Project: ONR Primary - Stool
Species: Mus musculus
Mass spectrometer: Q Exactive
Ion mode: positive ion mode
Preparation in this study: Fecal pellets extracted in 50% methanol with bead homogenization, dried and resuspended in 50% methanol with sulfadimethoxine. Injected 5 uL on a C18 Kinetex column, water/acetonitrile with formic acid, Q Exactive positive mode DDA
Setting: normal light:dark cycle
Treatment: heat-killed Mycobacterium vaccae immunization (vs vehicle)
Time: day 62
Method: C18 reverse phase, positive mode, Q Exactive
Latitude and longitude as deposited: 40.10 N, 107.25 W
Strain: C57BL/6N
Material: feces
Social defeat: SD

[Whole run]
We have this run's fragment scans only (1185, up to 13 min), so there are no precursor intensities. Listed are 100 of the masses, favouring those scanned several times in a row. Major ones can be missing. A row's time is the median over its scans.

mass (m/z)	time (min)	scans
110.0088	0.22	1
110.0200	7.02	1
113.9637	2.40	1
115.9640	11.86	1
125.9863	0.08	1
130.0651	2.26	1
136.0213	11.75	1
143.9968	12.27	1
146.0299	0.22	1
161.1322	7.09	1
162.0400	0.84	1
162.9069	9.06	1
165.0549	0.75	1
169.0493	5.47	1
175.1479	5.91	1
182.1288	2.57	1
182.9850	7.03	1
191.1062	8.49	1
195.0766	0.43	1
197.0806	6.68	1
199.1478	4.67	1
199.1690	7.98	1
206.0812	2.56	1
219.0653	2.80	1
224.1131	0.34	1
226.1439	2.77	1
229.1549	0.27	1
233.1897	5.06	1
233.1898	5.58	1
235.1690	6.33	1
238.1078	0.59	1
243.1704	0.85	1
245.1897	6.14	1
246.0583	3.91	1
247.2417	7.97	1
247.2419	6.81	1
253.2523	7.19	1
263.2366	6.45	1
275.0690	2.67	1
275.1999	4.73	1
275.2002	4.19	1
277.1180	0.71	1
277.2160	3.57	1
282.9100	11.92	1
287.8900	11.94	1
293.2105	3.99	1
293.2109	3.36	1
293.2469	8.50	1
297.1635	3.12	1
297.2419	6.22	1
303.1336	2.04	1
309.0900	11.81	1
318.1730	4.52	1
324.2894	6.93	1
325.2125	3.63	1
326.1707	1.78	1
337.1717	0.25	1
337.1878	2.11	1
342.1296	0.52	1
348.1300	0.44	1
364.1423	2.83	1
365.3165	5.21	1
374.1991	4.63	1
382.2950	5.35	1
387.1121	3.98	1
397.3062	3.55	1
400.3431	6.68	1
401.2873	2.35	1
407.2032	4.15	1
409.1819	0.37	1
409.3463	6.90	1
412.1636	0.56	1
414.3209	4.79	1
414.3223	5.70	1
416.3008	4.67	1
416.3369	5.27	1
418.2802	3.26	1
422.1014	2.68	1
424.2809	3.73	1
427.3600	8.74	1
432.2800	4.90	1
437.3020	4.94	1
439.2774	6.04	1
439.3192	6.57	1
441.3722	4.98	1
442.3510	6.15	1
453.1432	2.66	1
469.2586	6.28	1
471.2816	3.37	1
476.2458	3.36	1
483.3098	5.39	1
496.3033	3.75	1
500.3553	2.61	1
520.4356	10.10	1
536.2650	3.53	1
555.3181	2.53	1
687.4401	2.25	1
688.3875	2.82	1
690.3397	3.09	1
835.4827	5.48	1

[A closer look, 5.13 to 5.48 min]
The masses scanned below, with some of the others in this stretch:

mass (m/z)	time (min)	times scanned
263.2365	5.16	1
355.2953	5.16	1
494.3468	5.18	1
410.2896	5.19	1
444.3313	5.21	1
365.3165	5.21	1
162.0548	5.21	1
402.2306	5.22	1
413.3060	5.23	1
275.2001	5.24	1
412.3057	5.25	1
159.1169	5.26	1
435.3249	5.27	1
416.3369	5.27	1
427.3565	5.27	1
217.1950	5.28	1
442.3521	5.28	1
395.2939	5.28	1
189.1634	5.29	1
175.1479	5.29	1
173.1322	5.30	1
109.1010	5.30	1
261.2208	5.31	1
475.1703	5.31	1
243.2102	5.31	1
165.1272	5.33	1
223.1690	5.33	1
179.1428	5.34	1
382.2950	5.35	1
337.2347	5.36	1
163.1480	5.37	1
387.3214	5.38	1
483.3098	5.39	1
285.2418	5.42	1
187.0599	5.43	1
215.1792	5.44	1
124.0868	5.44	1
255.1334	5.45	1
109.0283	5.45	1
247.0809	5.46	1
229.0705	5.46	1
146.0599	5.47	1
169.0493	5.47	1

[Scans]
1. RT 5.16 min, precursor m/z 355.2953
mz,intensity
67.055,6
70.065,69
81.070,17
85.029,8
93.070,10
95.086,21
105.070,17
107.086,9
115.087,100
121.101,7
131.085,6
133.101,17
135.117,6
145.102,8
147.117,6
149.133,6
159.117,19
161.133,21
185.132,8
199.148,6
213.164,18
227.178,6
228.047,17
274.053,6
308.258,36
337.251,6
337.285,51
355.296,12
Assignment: Ion C20H39N2O3+, likely [M+H]+ of C20H38N2O3; structure open.

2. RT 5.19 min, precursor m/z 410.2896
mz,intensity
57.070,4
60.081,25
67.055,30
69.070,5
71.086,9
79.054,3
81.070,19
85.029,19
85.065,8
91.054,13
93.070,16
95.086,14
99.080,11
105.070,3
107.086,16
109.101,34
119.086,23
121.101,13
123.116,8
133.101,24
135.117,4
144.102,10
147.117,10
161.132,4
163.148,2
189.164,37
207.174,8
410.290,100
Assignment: Fragments: 189.164 C14H21+, 109.101 C8H13+. Level 3: CAR 16:3;O | C23H39NO5 | [M+H]+.

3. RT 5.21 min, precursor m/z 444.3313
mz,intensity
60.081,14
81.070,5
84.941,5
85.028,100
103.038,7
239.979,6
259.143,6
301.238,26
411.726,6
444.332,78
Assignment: Level 3: CAR 17:1;O2 | C24H45NO6 | [M+H]+.

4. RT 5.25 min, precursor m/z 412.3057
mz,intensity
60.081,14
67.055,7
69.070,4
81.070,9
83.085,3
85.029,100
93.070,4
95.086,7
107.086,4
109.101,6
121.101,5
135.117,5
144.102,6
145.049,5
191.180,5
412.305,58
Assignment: Fragments: 85.029 C4H5O2+, 81.070 C6H9+, 60.081 C3H10N+. Level 3: CAR 16:2;O | C23H41NO5 | [M+H]+.

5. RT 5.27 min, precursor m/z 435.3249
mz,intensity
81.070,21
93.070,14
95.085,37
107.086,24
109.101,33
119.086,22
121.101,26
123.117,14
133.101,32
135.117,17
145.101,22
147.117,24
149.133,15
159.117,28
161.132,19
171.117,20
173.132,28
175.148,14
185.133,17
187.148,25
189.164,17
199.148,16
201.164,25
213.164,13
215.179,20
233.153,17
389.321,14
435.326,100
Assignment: Ion formula C30H43O2+; adduct and structure open.

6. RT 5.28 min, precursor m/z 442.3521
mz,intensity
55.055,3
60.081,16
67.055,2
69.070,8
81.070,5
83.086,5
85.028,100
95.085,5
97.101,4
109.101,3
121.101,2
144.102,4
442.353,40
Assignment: Assigned ions: 85.028 C4H5O2+, 60.081 C3H10N+. Lipid: CAR 18:1;O (C25H47NO5, [M+H]+).

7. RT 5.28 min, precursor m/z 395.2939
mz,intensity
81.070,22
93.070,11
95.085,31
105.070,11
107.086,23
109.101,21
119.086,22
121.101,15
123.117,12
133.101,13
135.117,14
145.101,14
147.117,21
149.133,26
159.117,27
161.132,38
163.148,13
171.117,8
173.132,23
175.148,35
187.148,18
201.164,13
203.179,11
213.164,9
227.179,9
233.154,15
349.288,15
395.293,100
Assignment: Ion formula C27H39O2+; adduct and structure open.

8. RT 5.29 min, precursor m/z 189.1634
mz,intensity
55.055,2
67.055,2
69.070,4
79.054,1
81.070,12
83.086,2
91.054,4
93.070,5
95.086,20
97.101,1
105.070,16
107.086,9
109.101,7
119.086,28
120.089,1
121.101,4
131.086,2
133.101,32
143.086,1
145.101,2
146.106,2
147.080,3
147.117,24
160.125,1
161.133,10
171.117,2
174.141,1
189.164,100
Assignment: Ion formula C14H21+; adduct and structure open.

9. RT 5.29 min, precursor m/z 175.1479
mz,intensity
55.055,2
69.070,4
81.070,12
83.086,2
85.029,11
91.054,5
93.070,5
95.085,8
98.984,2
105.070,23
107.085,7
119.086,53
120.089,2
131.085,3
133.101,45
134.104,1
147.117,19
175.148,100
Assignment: Ion formula C13H19+; adduct and structure open.
Ranked candidates for C13H20O [M+H-H2O]+: 2,5,5-trimethyl-1,3,6,7-tetrahydronaphthalen-2-ol, CC1(O)CC=C2C(=CCCC2(C)C)C1 0.12 | CC1=CC2=CC(O)CC(C)(C)C2CC1 (in silico) 0.03 | other 0.85

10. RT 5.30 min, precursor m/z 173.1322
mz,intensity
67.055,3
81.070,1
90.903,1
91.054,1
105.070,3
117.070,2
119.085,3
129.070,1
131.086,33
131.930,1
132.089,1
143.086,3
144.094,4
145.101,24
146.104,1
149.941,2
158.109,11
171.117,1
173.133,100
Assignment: Ion formula C13H17+; adduct and structure open.

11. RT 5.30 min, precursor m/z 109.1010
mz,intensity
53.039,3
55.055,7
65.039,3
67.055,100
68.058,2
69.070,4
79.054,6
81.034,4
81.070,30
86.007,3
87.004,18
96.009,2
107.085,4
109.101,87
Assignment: Fragments: 81.070 C6H9+, 79.054 C6H7+, 67.055 C5H7+, 55.055 C4H7+. Ion formula C8H13+; adduct and structure open.

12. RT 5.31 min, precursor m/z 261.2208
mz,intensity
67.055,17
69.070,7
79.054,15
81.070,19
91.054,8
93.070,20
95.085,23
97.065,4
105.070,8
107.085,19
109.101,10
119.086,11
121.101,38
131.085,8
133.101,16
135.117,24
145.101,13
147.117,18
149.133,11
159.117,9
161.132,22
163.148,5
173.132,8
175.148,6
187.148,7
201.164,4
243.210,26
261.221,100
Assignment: Losses from the precursor: H2O to 243.210. Tentatively the lipid FA 18:3 (C18H30O2, [M+H-H2O]+).

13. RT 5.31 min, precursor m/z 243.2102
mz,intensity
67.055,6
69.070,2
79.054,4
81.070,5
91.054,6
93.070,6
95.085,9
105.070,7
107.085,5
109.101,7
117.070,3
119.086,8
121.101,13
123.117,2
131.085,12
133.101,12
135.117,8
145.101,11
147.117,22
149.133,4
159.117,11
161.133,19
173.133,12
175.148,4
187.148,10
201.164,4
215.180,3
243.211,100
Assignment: Elutes with scan 12, and the two masses fit one molecule, C18H30O2, as [M+H-H2O]+ there and [M+H-2H2O]+ here. That would make the ion C18H27+.

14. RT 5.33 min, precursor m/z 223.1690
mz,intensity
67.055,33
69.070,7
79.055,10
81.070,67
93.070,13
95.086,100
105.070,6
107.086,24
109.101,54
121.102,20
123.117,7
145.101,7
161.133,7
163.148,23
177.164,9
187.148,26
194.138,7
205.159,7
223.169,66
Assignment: Ion formula C14H23O2+; adduct and structure open.

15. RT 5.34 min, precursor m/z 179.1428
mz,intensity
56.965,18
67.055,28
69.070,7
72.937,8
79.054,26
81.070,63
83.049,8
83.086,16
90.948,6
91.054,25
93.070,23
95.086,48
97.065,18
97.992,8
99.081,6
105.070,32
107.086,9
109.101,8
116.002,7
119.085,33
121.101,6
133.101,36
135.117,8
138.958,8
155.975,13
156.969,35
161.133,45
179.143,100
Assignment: Ion formula C12H19O+; adduct and structure open.

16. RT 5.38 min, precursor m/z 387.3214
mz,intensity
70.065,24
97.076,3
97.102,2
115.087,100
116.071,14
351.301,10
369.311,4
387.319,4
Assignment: Losses from the precursor: 2 H2O to 351.301. Assigned product ions: 351.301 C21H39N2O2+, 116.071 C5H10NO2+, 115.087 C5H11N2O+, 70.065 C4H8N+. Tentatively 3-hydroxyhexadecanoyl ornithine, CCCCCCCCCCCCCC(O)CC(=O)NC(CCCN)C(=O)O or a related isomer (C21H42N2O4, [M+H]+).

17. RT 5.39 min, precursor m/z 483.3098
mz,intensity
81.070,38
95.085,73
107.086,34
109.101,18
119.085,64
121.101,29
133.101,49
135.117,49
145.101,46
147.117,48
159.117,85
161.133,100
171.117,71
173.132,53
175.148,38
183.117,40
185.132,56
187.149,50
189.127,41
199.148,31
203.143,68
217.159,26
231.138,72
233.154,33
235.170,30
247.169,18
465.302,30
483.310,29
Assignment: Assigned ions: 161.133 C12H17+, 159.117 C12H15+. Ion formula C30H43O5+; adduct and structure open.

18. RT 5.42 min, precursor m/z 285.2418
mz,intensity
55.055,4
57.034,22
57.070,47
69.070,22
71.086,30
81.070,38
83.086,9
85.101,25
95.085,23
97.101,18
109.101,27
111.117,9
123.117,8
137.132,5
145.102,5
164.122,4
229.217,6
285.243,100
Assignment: Lipid MG 14:0 (C17H34O4, [M+H-H2O]+), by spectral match.

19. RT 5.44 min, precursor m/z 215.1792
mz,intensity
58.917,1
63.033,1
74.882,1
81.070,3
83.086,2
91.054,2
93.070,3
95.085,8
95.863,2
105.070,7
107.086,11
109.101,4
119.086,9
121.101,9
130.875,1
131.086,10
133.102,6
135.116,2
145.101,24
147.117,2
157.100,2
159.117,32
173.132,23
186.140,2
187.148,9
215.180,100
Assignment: Fragment formulas: 187.148 C14H19+, 173.132 C13H17+, 159.117 C12H15+, 145.101 C11H13+, 131.086 C10H11+, 107.086 C8H11+. Ion formula C16H23+; adduct and structure open.

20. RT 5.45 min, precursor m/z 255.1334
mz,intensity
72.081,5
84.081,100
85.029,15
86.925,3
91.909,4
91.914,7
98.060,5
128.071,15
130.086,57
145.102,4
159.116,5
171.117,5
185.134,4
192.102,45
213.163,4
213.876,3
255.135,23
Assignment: Peaks explained: 192.102 C11H14NO2+, 130.086 C6H12NO2+, 85.029 C4H5O2+, 84.081 C5H10N+. Ion formula C12H19N2O4+; adduct and structure open.
Ranked candidates for C12H18N2O4 [M+H]+: Furosine, NC(CCCCNCC(=O)c1ccco1)C(=O)O 0.34 | Pyridosine, Cc1cc(=O)c(O)cn1CCCCC(N)C(=O)O 0.13 | other 0.53

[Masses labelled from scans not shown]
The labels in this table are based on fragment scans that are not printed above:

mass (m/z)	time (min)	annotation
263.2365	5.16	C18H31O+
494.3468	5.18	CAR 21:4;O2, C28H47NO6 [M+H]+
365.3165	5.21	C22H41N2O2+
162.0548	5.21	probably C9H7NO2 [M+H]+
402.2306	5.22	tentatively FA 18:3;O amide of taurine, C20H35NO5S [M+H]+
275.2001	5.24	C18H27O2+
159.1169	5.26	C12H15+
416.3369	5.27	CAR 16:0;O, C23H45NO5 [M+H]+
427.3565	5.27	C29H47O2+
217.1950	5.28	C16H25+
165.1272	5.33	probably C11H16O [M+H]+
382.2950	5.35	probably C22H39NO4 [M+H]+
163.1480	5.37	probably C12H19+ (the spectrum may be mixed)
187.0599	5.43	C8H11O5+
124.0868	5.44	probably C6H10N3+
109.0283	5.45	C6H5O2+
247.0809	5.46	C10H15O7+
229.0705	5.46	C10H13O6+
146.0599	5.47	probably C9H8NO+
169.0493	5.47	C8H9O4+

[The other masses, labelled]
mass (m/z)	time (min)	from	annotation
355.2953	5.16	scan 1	probably C20H38N2O3 [M+H]+
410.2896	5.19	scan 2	CAR 16:3;O, C23H39NO5 [M+H]+
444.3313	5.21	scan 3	CAR 17:1;O2, C24H45NO6 [M+H]+
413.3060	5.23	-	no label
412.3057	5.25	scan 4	CAR 16:2;O, C23H41NO5 [M+H]+
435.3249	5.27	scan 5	C30H43O2+
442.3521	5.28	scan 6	CAR 18:1;O, C25H47NO5 [M+H]+
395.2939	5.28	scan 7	C27H39O2+
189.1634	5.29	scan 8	C14H21+
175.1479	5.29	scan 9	C13H19+
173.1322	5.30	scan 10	C13H17+
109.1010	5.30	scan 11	C8H13+
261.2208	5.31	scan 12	tentatively FA 18:3, C18H30O2 [M+H-H2O]+
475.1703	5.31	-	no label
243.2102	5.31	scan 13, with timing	probably [M+H-2H2O]+ of the molecule that gives 261.2208 (tentatively FA 18:3)
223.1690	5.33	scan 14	C14H23O2+
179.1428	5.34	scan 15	C12H19O+
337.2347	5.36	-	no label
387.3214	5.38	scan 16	tentatively 3-hydroxyhexadecanoyl ornithine or an isomer, C21H42N2O4 [M+H]+
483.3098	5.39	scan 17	C30H43O5+
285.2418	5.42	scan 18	putatively MG 14:0, C17H34O4 [M+H-H2O]+
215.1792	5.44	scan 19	C16H23+
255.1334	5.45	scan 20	C12H19N2O4+

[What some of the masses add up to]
- At 5.31 min, 2 masses probably come from one molecule, tentatively FA 18:3 (C18H30O2): 261.2208 [M+H-H2O]+ and 243.2102 [M+H-2H2O]+.